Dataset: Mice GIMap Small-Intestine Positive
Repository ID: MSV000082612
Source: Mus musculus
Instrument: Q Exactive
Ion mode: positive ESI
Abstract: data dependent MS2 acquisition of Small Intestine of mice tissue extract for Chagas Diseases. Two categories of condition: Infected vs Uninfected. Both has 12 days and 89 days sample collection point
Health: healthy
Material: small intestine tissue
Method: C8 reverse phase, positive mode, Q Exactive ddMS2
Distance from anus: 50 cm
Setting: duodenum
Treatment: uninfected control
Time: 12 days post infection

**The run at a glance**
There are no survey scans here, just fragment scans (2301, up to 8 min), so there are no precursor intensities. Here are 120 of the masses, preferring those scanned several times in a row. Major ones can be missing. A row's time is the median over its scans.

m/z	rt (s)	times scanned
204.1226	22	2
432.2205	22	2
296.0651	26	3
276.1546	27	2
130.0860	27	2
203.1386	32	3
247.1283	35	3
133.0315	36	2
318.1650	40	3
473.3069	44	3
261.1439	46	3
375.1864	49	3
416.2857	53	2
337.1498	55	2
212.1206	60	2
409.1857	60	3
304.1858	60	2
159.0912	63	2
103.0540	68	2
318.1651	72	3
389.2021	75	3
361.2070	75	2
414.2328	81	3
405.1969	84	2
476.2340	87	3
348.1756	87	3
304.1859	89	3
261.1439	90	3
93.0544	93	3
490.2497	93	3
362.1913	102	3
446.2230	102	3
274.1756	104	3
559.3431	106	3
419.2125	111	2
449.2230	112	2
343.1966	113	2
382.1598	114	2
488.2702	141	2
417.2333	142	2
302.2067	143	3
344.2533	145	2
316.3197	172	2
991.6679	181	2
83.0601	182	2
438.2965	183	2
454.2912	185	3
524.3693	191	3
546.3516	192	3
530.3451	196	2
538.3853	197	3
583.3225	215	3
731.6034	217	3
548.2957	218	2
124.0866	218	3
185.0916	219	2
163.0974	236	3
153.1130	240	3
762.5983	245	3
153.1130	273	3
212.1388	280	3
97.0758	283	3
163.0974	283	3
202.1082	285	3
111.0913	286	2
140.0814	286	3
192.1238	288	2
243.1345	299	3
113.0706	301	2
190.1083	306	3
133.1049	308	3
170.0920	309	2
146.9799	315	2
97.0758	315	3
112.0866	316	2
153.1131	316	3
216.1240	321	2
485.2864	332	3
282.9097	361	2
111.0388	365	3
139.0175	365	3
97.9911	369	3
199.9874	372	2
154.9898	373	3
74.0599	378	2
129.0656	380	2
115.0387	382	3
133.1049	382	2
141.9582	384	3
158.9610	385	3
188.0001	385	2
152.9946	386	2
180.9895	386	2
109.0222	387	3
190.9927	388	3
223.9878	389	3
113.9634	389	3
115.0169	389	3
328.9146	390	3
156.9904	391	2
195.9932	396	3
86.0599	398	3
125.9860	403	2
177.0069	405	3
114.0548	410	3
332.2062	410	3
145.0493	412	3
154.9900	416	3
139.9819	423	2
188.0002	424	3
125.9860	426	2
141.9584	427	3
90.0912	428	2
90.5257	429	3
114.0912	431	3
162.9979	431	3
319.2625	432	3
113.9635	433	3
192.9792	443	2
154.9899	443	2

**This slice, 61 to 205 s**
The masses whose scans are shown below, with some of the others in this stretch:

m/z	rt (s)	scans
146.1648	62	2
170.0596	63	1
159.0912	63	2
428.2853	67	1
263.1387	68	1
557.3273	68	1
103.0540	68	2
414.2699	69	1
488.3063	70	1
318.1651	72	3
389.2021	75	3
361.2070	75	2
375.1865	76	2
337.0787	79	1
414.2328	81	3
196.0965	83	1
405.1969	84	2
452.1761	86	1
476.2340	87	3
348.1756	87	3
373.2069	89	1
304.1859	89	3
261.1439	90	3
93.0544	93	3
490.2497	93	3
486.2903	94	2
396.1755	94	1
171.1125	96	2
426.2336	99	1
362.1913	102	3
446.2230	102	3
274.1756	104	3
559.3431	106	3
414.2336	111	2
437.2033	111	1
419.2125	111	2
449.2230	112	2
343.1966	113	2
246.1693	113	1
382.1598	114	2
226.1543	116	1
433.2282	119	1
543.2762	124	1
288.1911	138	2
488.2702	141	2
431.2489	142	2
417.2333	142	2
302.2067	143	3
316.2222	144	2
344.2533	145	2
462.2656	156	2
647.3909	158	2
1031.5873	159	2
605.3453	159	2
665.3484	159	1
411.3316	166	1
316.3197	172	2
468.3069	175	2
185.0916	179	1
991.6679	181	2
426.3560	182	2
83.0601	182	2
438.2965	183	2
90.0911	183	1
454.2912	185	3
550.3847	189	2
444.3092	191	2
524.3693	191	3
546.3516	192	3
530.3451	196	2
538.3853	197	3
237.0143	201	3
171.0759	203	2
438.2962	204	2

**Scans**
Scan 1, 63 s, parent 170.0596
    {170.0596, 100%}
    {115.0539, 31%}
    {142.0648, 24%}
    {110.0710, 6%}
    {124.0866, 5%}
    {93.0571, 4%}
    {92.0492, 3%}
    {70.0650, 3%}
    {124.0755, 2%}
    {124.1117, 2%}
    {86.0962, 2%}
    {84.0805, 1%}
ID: Ion formula C11H8NO+; adduct and structure open. Estimated probability 1.00.
Fragment ions:
170.0596 C11H8NO+ (precursor)
142.0648 C10H8N+ (loss of CO)
115.0539 C9H7+ (loss of C2HNO)

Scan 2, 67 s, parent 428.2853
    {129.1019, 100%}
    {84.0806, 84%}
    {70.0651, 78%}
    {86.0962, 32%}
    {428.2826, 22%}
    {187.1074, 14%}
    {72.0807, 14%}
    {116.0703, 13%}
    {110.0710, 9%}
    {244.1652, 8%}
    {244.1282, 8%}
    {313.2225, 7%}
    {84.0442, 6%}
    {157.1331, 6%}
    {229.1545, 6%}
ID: Likely formula C20H37N5O5 ([M+H]+, ion C20H38N5O5+). Estimated probability 0.98.
Fragment ions:
428.2826 C20H38N5O5+ (precursor)
313.2225 C15H29N4O3+ (loss of C5H9NO2)
244.1652 C11H22N3O3+ (loss of C9H16N2O2)
244.1282 C10H18N3O4+ (loss of C10H20N2O)
229.1545 C11H21N2O3+ (loss of C9H17N3O2)
187.1074 C8H15N2O3+
157.1331 C8H17N2O+
129.1019 C6H13N2O+
116.0703 C5H10NO2+
110.0710 C5H8N3+
86.0962 C5H12N+
84.0806 C5H10N+
84.0442 C4H6NO+
72.0807 C4H10N+
70.0651 C4H8N+

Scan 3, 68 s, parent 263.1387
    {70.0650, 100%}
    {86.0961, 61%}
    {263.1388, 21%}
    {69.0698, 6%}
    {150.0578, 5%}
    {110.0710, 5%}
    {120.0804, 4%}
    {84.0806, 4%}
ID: Best ion formula, uncertain: C14H19N2O3+. Possibly formed in the source. Estimated probability 0.85.
Fragment ions:
263.1388 C14H19N2O3+ (precursor)
120.0804 C8H10N+ (loss of C6H9NO3)
86.0961 C5H12N+ (loss of C9H7NO3)
84.0806 C5H10N+ (loss of C9H9NO3)
70.0650 C4H8N+ (loss of C10H11NO3)
69.0698 C5H9+ (loss of C9H10N2O3)

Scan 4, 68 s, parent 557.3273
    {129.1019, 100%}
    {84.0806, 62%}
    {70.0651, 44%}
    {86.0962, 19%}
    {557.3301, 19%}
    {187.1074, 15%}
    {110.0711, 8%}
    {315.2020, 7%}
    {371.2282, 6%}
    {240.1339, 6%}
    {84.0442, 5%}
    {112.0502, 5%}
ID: Likely formula C25H44N6O8 ([M+H]+, ion C25H45N6O8+). Estimated probability 0.96. Likely class: Polypeptides.
Fragment ions:
557.3301 C25H45N6O8+ (precursor)
371.2282 C17H31N4O5+ (loss of C8H14N2O3)
315.2020 C14H27N4O4+
240.1339 C11H18N3O3+
187.1074 C8H15N2O3+
129.1019 C6H13N2O+
112.0502 C4H6N3O+
110.0711 C5H8N3+
86.0962 C5H12N+
84.0806 C5H10N+
84.0442 C4H6NO+
70.0651 C4H8N+

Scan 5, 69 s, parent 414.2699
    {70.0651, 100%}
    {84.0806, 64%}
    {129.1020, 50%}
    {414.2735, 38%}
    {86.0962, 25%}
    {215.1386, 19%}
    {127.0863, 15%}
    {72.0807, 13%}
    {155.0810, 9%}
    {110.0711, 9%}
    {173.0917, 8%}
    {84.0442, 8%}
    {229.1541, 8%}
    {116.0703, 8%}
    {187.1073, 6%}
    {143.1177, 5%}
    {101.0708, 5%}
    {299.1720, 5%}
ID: Likely formula C19H35N5O5 ([M+H]+, ion C19H36N5O5+). Estimated probability 0.93.
Fragment ions:
414.2735 C19H36N5O5+ (precursor)
229.1541 C11H21N2O3+ (loss of C8H15N3O2)
215.1386 C10H19N2O3+ (loss of C9H17N3O2)
187.1073 C8H15N2O3+
173.0917 C7H13N2O3+
155.0810 C7H11N2O2+
143.1177 C7H15N2O+
129.1020 C6H13N2O+
127.0863 C6H11N2O+
116.0703 C5H10NO2+
110.0711 C5H8N3+
101.0708 C4H9N2O+
86.0962 C5H12N+
84.0806 C5H10N+
84.0442 C4H6NO+
72.0807 C4H10N+
70.0651 C4H8N+
Chance of each structure for C19H35N5O5 [M+H]+:
CC(NC(=O)C(N)CCCCN)C(=O)NC(C(=O)N1CCCC1C(=O)O)C(C)C (in silico), p=0.17
none of these, p=0.83

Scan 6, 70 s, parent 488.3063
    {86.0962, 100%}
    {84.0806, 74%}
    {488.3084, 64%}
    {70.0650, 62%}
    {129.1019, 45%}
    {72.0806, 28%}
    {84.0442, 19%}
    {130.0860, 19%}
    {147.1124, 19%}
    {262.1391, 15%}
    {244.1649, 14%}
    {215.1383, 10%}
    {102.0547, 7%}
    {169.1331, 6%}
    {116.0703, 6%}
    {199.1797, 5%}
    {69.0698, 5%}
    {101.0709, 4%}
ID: Best ion formula, uncertain: C22H42N5O7+. Estimated probability 0.89. Likely class: Polypeptides.
Fragment ions:
488.3084 C22H42N5O7+ (precursor)
262.1391 C10H20N3O5+
244.1649 C11H22N3O3+
215.1383 C10H19N2O3+
199.1797 C11H23N2O+
169.1331 C9H17N2O+
147.1124 C6H15N2O2+
130.0860 C6H12NO2+
129.1019 C6H13N2O+
116.0703 C5H10NO2+
102.0547 C4H8NO2+
101.0709 C4H9N2O+
86.0962 C5H12N+
84.0806 C5H10N+
84.0442 C4H6NO+
72.0806 C4H10N+
70.0650 C4H8N+
69.0698 C5H9+

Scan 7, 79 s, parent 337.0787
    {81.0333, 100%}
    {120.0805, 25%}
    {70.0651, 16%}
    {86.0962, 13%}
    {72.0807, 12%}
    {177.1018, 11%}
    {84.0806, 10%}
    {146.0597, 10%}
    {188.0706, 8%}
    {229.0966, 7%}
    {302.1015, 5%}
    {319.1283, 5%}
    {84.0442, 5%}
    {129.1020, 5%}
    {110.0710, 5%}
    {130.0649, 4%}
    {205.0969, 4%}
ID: Likely formula C11H17N2O8P ([M+H]+, ion C11H18N2O8P+). Estimated probability 0.95.
Fragment ions:
177.1018 C10H13N2O+ (loss of CH5O7P)
146.0597 C9H8NO+
130.0649 C9H8N+
129.1020 C6H13N2O+
120.0805 C8H10N+
86.0962 C5H12N+
84.0806 C5H10N+
84.0442 C4H6NO+
81.0333 C5H5O+
72.0807 C4H10N+
70.0651 C4H8N+
Chance of each structure for C11H17N2O8P [M+H]+:
COC1CC(n2cc(C)c(=O)[nH]c2=O)OC1COP(=O)(O)O, p=0.10
COP(=O)(O)OCC1OC(n2cc(C)c(=O)[nH]c2=O)CC1O, p=0.07
none of these, p=0.83

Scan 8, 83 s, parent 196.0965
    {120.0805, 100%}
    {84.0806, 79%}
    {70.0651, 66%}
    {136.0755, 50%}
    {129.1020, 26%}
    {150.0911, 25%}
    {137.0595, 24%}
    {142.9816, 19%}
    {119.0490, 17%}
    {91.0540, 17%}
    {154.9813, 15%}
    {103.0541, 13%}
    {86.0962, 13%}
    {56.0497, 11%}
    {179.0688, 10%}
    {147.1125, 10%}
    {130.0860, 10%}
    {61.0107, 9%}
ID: Ion formula C10H14NO3+; adduct and structure open. Estimated probability 0.98.
Fragment ions:
150.0911 C9H12NO+ (loss of CH2O2)
137.0595 C8H9O2+ (loss of C2H5NO)
136.0755 C8H10NO+ (loss of C2H4O2)
130.0860 C6H12NO2+ (loss of C4H2O)
120.0805 C8H10N+ (loss of C2H4O3)
119.0490 C8H7O+ (loss of C2H7NO2)
103.0541 C8H7+ (loss of C2H7NO3)
91.0540 C7H7+ (loss of C3H7NO3)
84.0806 C5H10N+ (loss of C5H4O3)
70.0651 C4H8N+ (loss of C6H6O3)
56.0497 C3H6N+ (loss of C7H8O3)

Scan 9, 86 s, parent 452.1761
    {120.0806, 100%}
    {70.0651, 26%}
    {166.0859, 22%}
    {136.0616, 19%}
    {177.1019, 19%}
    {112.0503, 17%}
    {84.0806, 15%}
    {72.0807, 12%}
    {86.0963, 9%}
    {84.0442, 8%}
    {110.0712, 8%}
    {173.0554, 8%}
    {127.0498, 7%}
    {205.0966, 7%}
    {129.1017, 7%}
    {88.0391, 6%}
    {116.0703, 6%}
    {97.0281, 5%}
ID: Likely formula C19H25N5O8 ([M+H]+, ion C19H26N5O8+). Estimated probability 0.99. Likely class: Polypeptides.
Fragment ions:
205.0966 C11H13N2O2+
177.1019 C10H13N2O+
173.0554 C6H9N2O4+
166.0859 C9H12NO2+
136.0616 C5H6N5+
129.1017 C6H13N2O+
127.0498 C5H7N2O2+
120.0806 C8H10N+
116.0703 C5H10NO2+
112.0503 C4H6N3O+
110.0712 C5H8N3+
97.0281 C5H5O2+
88.0391 C3H6NO2+
86.0963 C5H12N+
84.0806 C5H10N+
84.0442 C4H6NO+
72.0807 C4H10N+
70.0651 C4H8N+
Chance of each structure for C19H25N5O8 [M+H]+:
NCC(=O)NC(Cc1ccccc1)C(=O)NCC(=O)NC(CC(=O)O)C(=O)NCC(=O)O (in silico), p=0.06
NC(CC(=O)O)C(=O)NCC(=O)NCC(=O)NC(Cc1ccccc1)C(=O)NCC(=O)O, p=0.04
none of these, p=0.90

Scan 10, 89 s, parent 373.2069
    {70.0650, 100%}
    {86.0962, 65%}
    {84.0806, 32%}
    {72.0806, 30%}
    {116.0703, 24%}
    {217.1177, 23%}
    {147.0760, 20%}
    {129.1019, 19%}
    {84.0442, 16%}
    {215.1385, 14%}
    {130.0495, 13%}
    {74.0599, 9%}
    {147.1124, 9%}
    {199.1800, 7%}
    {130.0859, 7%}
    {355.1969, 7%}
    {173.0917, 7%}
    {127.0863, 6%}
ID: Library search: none. Formula candidates: C16H29N4O6+ 0.88. Top candidate: [M+H]+ of C16H28N4O6. If C16H29N4O6+: fragments: 355.1969 C16H27N4O5+, 217.1177 C9H17N2O4+, 215.1385 C10H19N2O3+, 199.1800 C11H23N2O+, 173.0917 C7H13N2O3+, 147.1124 C6H15N2O2+, 147.0760 C5H11N2O3+, 130.0859 C6H12NO2+, 130.0495 C5H8NO3+, 129.1019 C6H13N2O+, 127.0863 C6H11N2O+, 116.0703 C5H10NO2+, 86.0962 C5H12N+, 84.0806 C5H10N+, 84.0442 C4H6NO+, 74.0599 C3H8NO+, 72.0806 C4H10N+, 70.0650 C4H8N+.

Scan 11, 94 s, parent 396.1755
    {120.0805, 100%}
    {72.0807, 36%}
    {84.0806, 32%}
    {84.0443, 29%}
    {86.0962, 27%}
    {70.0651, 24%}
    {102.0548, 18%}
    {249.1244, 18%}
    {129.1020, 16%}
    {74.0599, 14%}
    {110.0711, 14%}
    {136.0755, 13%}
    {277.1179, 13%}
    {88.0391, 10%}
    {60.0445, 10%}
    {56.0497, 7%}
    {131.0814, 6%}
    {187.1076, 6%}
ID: Likely formula C18H25N3O7 ([M+H]+, ion C18H26N3O7+). Estimated probability 0.99.
Fragment ions:
277.1179 C14H17N2O4+ (loss of C4H9NO3)
187.1076 C8H15N2O3+
136.0755 C8H10NO+
131.0814 C5H11N2O2+
129.1020 C6H13N2O+
120.0805 C8H10N+
110.0711 C5H8N3+
102.0548 C4H8NO2+
88.0391 C3H6NO2+
86.0962 C5H12N+
84.0806 C5H10N+
84.0443 C4H6NO+
74.0599 C3H8NO+
72.0807 C4H10N+
70.0651 C4H8N+
60.0445 C2H6NO+
56.0497 C3H6N+

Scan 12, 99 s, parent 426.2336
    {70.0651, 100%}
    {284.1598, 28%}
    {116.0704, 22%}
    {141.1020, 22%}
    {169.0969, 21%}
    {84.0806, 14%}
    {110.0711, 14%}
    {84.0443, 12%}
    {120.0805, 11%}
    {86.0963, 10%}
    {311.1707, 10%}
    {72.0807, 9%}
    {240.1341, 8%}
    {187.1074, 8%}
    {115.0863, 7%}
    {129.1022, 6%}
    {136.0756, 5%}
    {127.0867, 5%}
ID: Best ion formula, uncertain: C19H32N5O6+. Estimated probability 0.67.
Fragment ions:
311.1707 C14H23N4O4+ (loss of C5H9NO2)
284.1598 C13H22N3O4+ (loss of C6H10N2O2)
240.1341 C11H18N3O3+ (loss of C8H14N2O3)
187.1074 C8H15N2O3+
169.0969 C8H13N2O2+
141.1020 C7H13N2O+
136.0756 C8H10NO+
129.1022 C6H13N2O+
127.0867 C6H11N2O+
120.0805 C8H10N+
116.0704 C5H10NO2+
115.0863 C5H11N2O+
110.0711 C5H8N3+
86.0963 C5H12N+
84.0806 C5H10N+
84.0443 C4H6NO+
72.0807 C4H10N+
70.0651 C4H8N+
Chance of each structure for C19H31N5O6 [M+H]+:
CC(C)C(NC(=O)C1CCCN1C(=O)C1CCCN1C(=O)CN)C(=O)NCC(=O)O (in silico), p=0.19
none of these, p=0.81

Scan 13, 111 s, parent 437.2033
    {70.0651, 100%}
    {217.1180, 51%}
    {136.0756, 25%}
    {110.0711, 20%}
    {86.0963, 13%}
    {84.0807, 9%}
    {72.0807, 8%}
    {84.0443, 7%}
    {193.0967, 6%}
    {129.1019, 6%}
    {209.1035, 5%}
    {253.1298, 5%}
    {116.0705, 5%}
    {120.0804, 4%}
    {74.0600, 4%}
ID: Likely formula C20H28N4O7 ([M+H]+, ion C20H29N4O7+). Estimated probability 0.98. Likely class: Polypeptides.
Fragment ions:
253.1298 C11H17N4O3+ (loss of C9H12O4)
217.1180 C9H17N2O4+
209.1035 C9H13N4O2+
193.0967 C10H13N2O2+
136.0756 C8H10NO+
129.1019 C6H13N2O+
120.0804 C8H10N+
116.0705 C5H10NO2+
110.0711 C5H8N3+
86.0963 C5H12N+
84.0807 C5H10N+
84.0443 C4H6NO+
74.0600 C3H8NO+
72.0807 C4H10N+
70.0651 C4H8N+
Chance of each structure for C20H28N4O7 [M+H]+:
CC(O)C(NC(=O)C1CCCN1C(=O)C(Cc1ccc(O)cc1)NC(=O)CN)C(=O)O (in silico), p=0.19
none of these, p=0.81

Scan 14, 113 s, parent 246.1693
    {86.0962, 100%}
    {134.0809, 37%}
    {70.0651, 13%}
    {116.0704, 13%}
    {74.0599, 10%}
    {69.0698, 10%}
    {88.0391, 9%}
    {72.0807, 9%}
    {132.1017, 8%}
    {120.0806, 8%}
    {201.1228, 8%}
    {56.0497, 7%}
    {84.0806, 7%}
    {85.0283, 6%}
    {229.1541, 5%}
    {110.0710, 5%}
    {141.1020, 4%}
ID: Ion formula C12H24NO4+; adduct and structure open. Estimated probability 0.99. Likely class: Carboxylic acids and derivatives.
Fragment ions:
134.0809 C5H12NO3+ (loss of C7H12O)
132.1017 C6H14NO2+ (loss of C6H10O2)
120.0806 C8H10N+
116.0704 C5H10NO2+ (loss of C7H14O2)
88.0391 C3H6NO2+ (loss of C9H18O2)
86.0962 C5H12N+ (loss of C7H12O4)
85.0283 C4H5O2+ (loss of C8H19NO2)
84.0806 C5H10N+ (loss of C7H14O4)
74.0599 C3H8NO+ (loss of C9H16O3)
72.0807 C4H10N+ (loss of C8H14O4)
70.0651 C4H8N+ (loss of C8H16O4)
69.0698 C5H9+ (loss of C7H15NO4)
56.0497 C3H6N+ (loss of C9H18O4)

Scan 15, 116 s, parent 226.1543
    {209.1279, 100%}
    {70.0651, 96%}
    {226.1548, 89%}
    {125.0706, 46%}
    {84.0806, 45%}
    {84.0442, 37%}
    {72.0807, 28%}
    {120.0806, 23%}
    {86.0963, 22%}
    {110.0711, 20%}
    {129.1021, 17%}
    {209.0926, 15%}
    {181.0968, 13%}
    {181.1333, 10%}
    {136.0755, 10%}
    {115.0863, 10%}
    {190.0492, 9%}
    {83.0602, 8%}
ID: Likely formula C11H19N3O2 ([M+H]+, ion C11H20N3O2+). Estimated probability 0.82.
Fragment ions:
226.1548 C11H20N3O2+ (precursor)
209.1279 C11H17N2O2+ (loss of NH3)
181.1333 C10H17N2O+ (loss of CH3NO)
181.0968 C9H13N2O2+ (loss of C2H7N)
136.0755 C8H10NO+ (loss of C3H10N2O)
129.1021 C6H13N2O+ (loss of C5H7NO)
125.0706 C6H9N2O+ (loss of C5H11NO)
120.0806 C8H10N+ (loss of C3H10N2O2)
115.0863 C5H11N2O+ (loss of C6H9NO)
110.0711 C5H8N3+ (loss of C6H12O2)
86.0963 C5H12N+ (loss of C6H8N2O2)
84.0806 C5H10N+ (loss of C6H10N2O2)
84.0442 C4H6NO+ (loss of C7H14N2O)
83.0602 C4H7N2+ (loss of C7H13NO2)
72.0807 C4H10N+ (loss of C7H10N2O2)
70.0651 C4H8N+ (loss of C7H12N2O2)
Chance of each structure for C11H19N3O2 [M+H]+:
NCCCCC1NC(=O)C2CCCN2C1=O, p=0.25
none of these, p=0.75

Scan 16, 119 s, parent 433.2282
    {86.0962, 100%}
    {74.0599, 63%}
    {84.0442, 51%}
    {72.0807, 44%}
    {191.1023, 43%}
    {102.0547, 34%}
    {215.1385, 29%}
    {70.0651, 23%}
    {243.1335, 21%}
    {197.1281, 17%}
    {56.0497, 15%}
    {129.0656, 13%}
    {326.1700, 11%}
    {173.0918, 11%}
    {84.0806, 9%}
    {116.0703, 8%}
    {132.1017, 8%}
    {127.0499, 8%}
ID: Likely formula C18H32N4O8 ([M+H]+, ion C18H33N4O8+). Estimated probability 0.97. Likely class: Polypeptides.
Fragment ions:
326.1700 C15H24N3O5+ (loss of C3H9NO3)
243.1335 C11H19N2O4+ (loss of C7H14N2O4)
215.1385 C10H19N2O3+
197.1281 C10H17N2O2+
191.1023 C7H15N2O4+
173.0918 C7H13N2O3+
132.1017 C6H14NO2+
129.0656 C5H9N2O2+
127.0499 C5H7N2O2+
116.0703 C5H10NO2+
102.0547 C4H8NO2+
86.0962 C5H12N+
84.0806 C5H10N+
84.0442 C4H6NO+
74.0599 C3H8NO+
72.0807 C4H10N+
70.0651 C4H8N+
56.0497 C3H6N+

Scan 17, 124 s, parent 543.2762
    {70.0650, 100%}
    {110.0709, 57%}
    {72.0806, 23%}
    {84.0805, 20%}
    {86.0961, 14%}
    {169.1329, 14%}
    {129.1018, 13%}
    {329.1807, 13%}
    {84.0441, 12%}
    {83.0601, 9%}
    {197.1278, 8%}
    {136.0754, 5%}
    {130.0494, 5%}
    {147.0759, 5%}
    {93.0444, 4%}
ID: Likely formula C23H38N6O9 ([M+H]+, ion C23H39N6O9+). Estimated probability 0.95. Likely class: Polypeptides.
Fragment ions:
197.1278 C10H17N2O2+
169.1329 C9H17N2O+
147.0759 C5H11N2O3+
136.0754 C8H10NO+
130.0494 C5H8NO3+
129.1018 C6H13N2O+
110.0709 C5H8N3+
93.0444 C5H5N2+
86.0961 C5H12N+
84.0805 C5H10N+
84.0441 C4H6NO+
83.0601 C4H7N2+
72.0806 C4H10N+
70.0650 C4H8N+
Chance of each structure for C23H38N6O9 [M+H]+:
CC(C)C(N)C(=O)NC(CC(=O)O)C(=O)N1CCCC1C(=O)NC(C(=O)NC(CC(N)=O)C(=O)O)C(C)C (in silico), p=0.15
none of these, p=0.85

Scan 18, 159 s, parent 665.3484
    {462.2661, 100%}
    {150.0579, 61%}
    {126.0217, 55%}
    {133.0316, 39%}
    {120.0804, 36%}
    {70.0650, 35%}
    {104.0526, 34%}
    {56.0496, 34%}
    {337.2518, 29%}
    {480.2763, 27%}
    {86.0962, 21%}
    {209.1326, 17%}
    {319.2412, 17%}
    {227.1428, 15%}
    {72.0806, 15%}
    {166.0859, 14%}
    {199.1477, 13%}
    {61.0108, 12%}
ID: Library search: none. Formula: undetermined. Low-mass fragments fit 120.0804 C8H10N+, 86.0962 C5H12N+, 72.0806 C4H10N+, 70.0650 C4H8N+, 56.0496 C3H6N+. Often a marker: 120.0804 (phenylalanine immonium), 86.0962 (leucine or isoleucine immonium), 70.0650 (proline immonium); isomers are possible.

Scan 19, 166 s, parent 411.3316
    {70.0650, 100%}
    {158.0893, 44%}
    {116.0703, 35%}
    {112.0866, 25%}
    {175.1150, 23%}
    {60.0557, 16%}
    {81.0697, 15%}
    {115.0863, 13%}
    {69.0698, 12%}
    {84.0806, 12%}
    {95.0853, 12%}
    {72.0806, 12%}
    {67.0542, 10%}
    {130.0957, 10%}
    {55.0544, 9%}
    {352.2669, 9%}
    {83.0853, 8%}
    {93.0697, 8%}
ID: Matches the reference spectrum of FA 16:1 amide of arginine: C22H42N4O3, ion [M+H]+. Class: N-acyl amide.
Fragment ions:
116.0703 C5H10NO2+
115.0863 C5H11N2O+
112.0866 C5H10N3+
95.0853 C7H11+
93.0697 C7H9+
83.0853 C6H11+
81.0697 C6H9+
72.0806 C4H10N+
70.0650 C4H8N+
69.0698 C5H9+
67.0542 C5H7+
55.0544 C4H7+

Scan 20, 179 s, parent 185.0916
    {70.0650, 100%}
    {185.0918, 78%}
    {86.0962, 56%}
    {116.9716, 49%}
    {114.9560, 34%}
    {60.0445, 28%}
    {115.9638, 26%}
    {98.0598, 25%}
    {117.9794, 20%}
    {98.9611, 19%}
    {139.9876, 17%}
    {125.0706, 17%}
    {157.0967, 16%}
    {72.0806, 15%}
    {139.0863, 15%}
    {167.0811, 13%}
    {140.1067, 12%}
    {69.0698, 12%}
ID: Likely formula C8H12N2O3 ([M+H]+, ion C8H13N2O3+). Estimated probability 0.74.
Fragment ions:
185.0918 C8H13N2O3+ (precursor)
167.0811 C8H11N2O2+ (loss of H2O)
157.0967 C7H13N2O2+ (loss of CO)
139.0863 C7H11N2O+ (loss of CH2O2)
125.0706 C6H9N2O+ (loss of C2H4O2)
98.0598 C5H8NO+ (loss of C3H5NO2)
86.0962 C5H12N+ (loss of C3HNO3)
72.0806 C4H10N+ (loss of C4H3NO3)
70.0650 C4H8N+ (loss of C4H5NO3)
69.0698 C5H9+ (loss of C3H4N2O3)
60.0445 C2H6NO+ (loss of C6H7NO2)
Chance of each structure for C8H12N2O3 [M+H]+:
O=C1NC(CO)C(=O)N2CCCC12, p=0.51
S,R,R-cyclo(Ala, OHPro), CC1N=C(O)C2CC(O)CN2C1=O, p=0.05
none of these, p=0.44

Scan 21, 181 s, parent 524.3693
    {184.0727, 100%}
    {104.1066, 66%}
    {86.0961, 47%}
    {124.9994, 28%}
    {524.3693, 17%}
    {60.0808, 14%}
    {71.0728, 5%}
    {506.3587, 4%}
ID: Fragments are those of a lysophosphatidylcholine. Mass fits LPC 18:0, C26H54NO7P, as [M+H]+. Branching and the place of the chain on the backbone are not determined.
Fragment ions:
524.3693 C26H55NO7P+ (precursor)
506.3587 C26H53NO6P+ (loss of H2O)
184.0727 C5H15NO4P+
124.9994 C2H6O4P+
104.1066 C5H14NO+
86.0961 C5H12N+
60.0808 C3H10N+

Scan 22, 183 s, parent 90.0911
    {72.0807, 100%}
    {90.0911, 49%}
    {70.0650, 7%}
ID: Tentatively Dimethylethanolamine, CN(C)CCO or a related isomer (C4H11NO, [M+H]+). Estimated probability 0.52. Likely class: Organonitrogen compounds.
Fragment ions:
90.0911 C4H12NO+ (precursor)
72.0807 C4H10N+ (loss of H2O)
Chance of each structure for C4H11NO [M+H]+:
Dimethylethanolamine, CN(C)CCO, p=0.47
none of these, p=0.53

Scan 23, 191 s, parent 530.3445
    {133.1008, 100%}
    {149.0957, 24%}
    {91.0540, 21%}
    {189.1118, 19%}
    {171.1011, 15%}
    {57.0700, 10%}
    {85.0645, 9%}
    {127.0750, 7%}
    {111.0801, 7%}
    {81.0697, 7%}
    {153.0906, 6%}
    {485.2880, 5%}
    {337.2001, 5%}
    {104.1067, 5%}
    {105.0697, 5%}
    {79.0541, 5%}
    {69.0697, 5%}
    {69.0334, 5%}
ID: Likely formula C31H44O6 ([M+NH4]+, ion C31H48NO6+). Estimated probability 0.90. Likely class: Benzene and substituted derivatives.
Fragment ions:
485.2880 C29H41O6+ (loss of C2H7N)
337.2001 C19H29O5+ (loss of C12H19NO)
189.1118 C9H17O4+
171.1011 C9H15O3+
153.0906 C9H13O2+
149.0957 C10H13O+
133.1008 C10H13+
127.0750 C7H11O2+
111.0801 C7H11O+
105.0697 C8H9+
91.0540 C7H7+
85.0645 C5H9O+
81.0697 C6H9+
79.0541 C6H7+
69.0697 C5H9+
69.0334 C4H5O+
57.0700 C4H9+

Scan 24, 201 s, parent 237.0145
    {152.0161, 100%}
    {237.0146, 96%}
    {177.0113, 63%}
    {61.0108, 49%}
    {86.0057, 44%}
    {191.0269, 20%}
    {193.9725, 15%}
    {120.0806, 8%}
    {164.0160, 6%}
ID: [M+H]+ of C10H8N2OS2; best candidate, uncertain: 2-(4,5-dihydro-1,3-thiazol-2-yl)-1,3-benzothiazol-6-ol, Oc1ccc2nc(C3=NCCS3)sc2c1. Estimated probability 0.55. Likely class: Benzothiazoles.
Fragment ions:
237.0146 C10H9N2OS2+ (precursor)
191.0269 C9H7N2OS+ (loss of CH2S)
177.0113 C8H5N2OS+ (loss of C2H4S)
164.0160 C8H6NOS+ (loss of C2H3NS)
152.0161 C7H6NOS+ (loss of C3H3NS)
86.0057 C3H4NS+ (loss of C7H5NOS)
61.0108 C2H5S+ (loss of C8H4N2OS)
Chance of each structure for C10H8N2OS2 [M+H]+:
2-(4,5-dihydro-1,3-thiazol-2-yl)-1,3-benzothiazol-6-ol, Oc1ccc2nc(C3=NCCS3)sc2c1, p=0.55
2-(4,5-dihydro-1,3-thiazol-2-yl)-1,3-benzothiazol-4-ol, Oc1cccc2sc(C3=NCCS3)nc12, p=0.07
none of these, p=0.38

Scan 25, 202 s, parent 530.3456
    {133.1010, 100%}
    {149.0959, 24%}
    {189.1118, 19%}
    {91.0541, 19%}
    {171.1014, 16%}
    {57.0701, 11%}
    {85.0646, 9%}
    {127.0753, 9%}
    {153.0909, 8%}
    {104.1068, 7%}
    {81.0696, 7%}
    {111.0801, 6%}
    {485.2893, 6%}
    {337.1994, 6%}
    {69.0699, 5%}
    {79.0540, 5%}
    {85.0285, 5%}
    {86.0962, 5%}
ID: Likely formula C31H44O6 ([M+NH4]+, ion C31H48NO6+). Estimated probability 0.90. Likely class: Benzene and substituted derivatives.
Fragment ions:
485.2893 C29H41O6+ (loss of C2H7N)
337.1994 C19H29O5+ (loss of C12H19NO)
189.1118 C9H17O4+
171.1014 C9H15O3+
153.0909 C9H13O2+
149.0959 C10H13O+
133.1010 C10H13+
127.0753 C7H11O2+
111.0801 C7H11O+
91.0541 C7H7+
85.0646 C5H9O+
85.0285 C4H5O2+
81.0696 C6H9+
79.0540 C6H7+
69.0699 C5H9+
57.0701 C4H9+

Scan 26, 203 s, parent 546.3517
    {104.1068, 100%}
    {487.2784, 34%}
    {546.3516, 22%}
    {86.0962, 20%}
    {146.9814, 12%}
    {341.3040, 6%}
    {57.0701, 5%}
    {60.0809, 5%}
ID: This mass peaks at the same time as that of scan 21, and together they fit one molecule, C26H54NO7P, as [M+H]+ there and [M+Na]+ here. The ion is then C26H54NNaO7P+.
Fragment ions:
546.3516 C26H54NNaO7P+ (precursor)
487.2784 C23H45NaO7P+ (loss of C3H9N)
341.3040 C21H41O3+
146.9814 C2H5NaO4P+
104.1068 C5H14NO+
86.0962 C5H12N+
60.0809 C3H10N+
57.0701 C4H9+

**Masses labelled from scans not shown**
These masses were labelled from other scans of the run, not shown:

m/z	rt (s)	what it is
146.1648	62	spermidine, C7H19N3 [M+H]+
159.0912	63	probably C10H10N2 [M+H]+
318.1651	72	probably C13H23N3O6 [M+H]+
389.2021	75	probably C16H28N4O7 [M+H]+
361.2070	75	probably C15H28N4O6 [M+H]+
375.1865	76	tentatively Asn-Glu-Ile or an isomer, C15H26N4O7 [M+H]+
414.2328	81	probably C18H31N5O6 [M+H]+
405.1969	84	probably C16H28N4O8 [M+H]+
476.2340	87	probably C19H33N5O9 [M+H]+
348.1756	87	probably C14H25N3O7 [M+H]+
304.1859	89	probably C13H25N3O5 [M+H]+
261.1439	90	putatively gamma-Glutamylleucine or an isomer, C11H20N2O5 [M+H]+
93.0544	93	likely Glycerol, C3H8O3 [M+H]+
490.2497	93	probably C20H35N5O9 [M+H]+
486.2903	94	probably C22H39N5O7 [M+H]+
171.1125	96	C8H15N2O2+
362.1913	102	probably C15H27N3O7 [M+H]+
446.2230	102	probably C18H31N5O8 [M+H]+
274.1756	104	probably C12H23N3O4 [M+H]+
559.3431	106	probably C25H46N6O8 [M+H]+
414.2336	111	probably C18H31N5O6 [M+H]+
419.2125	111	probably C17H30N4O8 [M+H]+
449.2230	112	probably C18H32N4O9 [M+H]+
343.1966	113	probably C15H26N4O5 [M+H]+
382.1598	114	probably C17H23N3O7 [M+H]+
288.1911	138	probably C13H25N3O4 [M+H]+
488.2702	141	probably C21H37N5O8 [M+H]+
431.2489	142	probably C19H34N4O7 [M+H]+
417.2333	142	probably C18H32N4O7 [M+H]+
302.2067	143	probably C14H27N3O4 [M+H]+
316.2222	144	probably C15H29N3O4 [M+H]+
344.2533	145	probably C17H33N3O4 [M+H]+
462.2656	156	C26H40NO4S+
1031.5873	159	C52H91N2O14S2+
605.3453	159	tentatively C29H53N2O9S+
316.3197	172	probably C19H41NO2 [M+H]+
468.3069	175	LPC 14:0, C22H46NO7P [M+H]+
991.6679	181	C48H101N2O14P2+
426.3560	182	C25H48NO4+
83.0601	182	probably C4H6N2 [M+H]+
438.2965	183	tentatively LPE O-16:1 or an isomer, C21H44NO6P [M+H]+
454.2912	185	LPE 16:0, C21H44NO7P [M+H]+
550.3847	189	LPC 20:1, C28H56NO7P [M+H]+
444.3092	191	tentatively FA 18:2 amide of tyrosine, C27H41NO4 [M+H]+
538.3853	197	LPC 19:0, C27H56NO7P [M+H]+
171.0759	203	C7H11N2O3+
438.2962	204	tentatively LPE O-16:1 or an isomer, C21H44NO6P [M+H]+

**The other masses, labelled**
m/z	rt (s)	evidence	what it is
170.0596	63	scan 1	C11H8NO+
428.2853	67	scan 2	probably C20H37N5O5 [M+H]+
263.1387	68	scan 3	tentatively C14H19N2O3+
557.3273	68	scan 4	probably C25H44N6O8 [M+H]+
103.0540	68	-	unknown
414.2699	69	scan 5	probably C19H35N5O5 [M+H]+
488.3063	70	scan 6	tentatively C22H42N5O7+
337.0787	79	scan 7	probably C11H17N2O8P [M+H]+
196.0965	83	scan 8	C10H14NO3+
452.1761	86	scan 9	probably C19H25N5O8 [M+H]+
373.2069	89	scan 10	unknown
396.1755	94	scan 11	probably C18H25N3O7 [M+H]+
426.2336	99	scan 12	tentatively C19H32N5O6+
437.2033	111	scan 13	probably C20H28N4O7 [M+H]+
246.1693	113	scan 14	C12H24NO4+
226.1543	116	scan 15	probably C11H19N3O2 [M+H]+
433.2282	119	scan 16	probably C18H32N4O8 [M+H]+
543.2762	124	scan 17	probably C23H38N6O9 [M+H]+
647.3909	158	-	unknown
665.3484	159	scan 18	unknown
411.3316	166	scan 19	putatively FA 16:1 amide of arginine, C22H42N4O3 [M+H]+
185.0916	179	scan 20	probably C8H12N2O3 [M+H]+
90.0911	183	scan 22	tentatively Dimethylethanolamine or an isomer, C4H11NO [M+H]+
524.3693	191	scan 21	LPC 18:0, C26H54NO7P [M+H]+
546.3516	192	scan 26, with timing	probably [M+Na]+ of the molecule that gives 524.3693 (LPC 18:0)
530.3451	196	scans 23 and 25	probably C31H44O6 [M+NH4]+
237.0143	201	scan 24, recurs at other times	tentatively 2-(4,5-dihydro-1,3-thiazol-2-yl)-1,3-benzothiazol-6-ol, C10H8N2OS2 [M+H]+ (perhaps background, or a peak's tail)

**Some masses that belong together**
- At 191 s, 2 masses probably come from one molecule, LPC 18:0 (C26H54NO7P): 524.3693 [M+H]+ and 546.3516 [M+Na]+.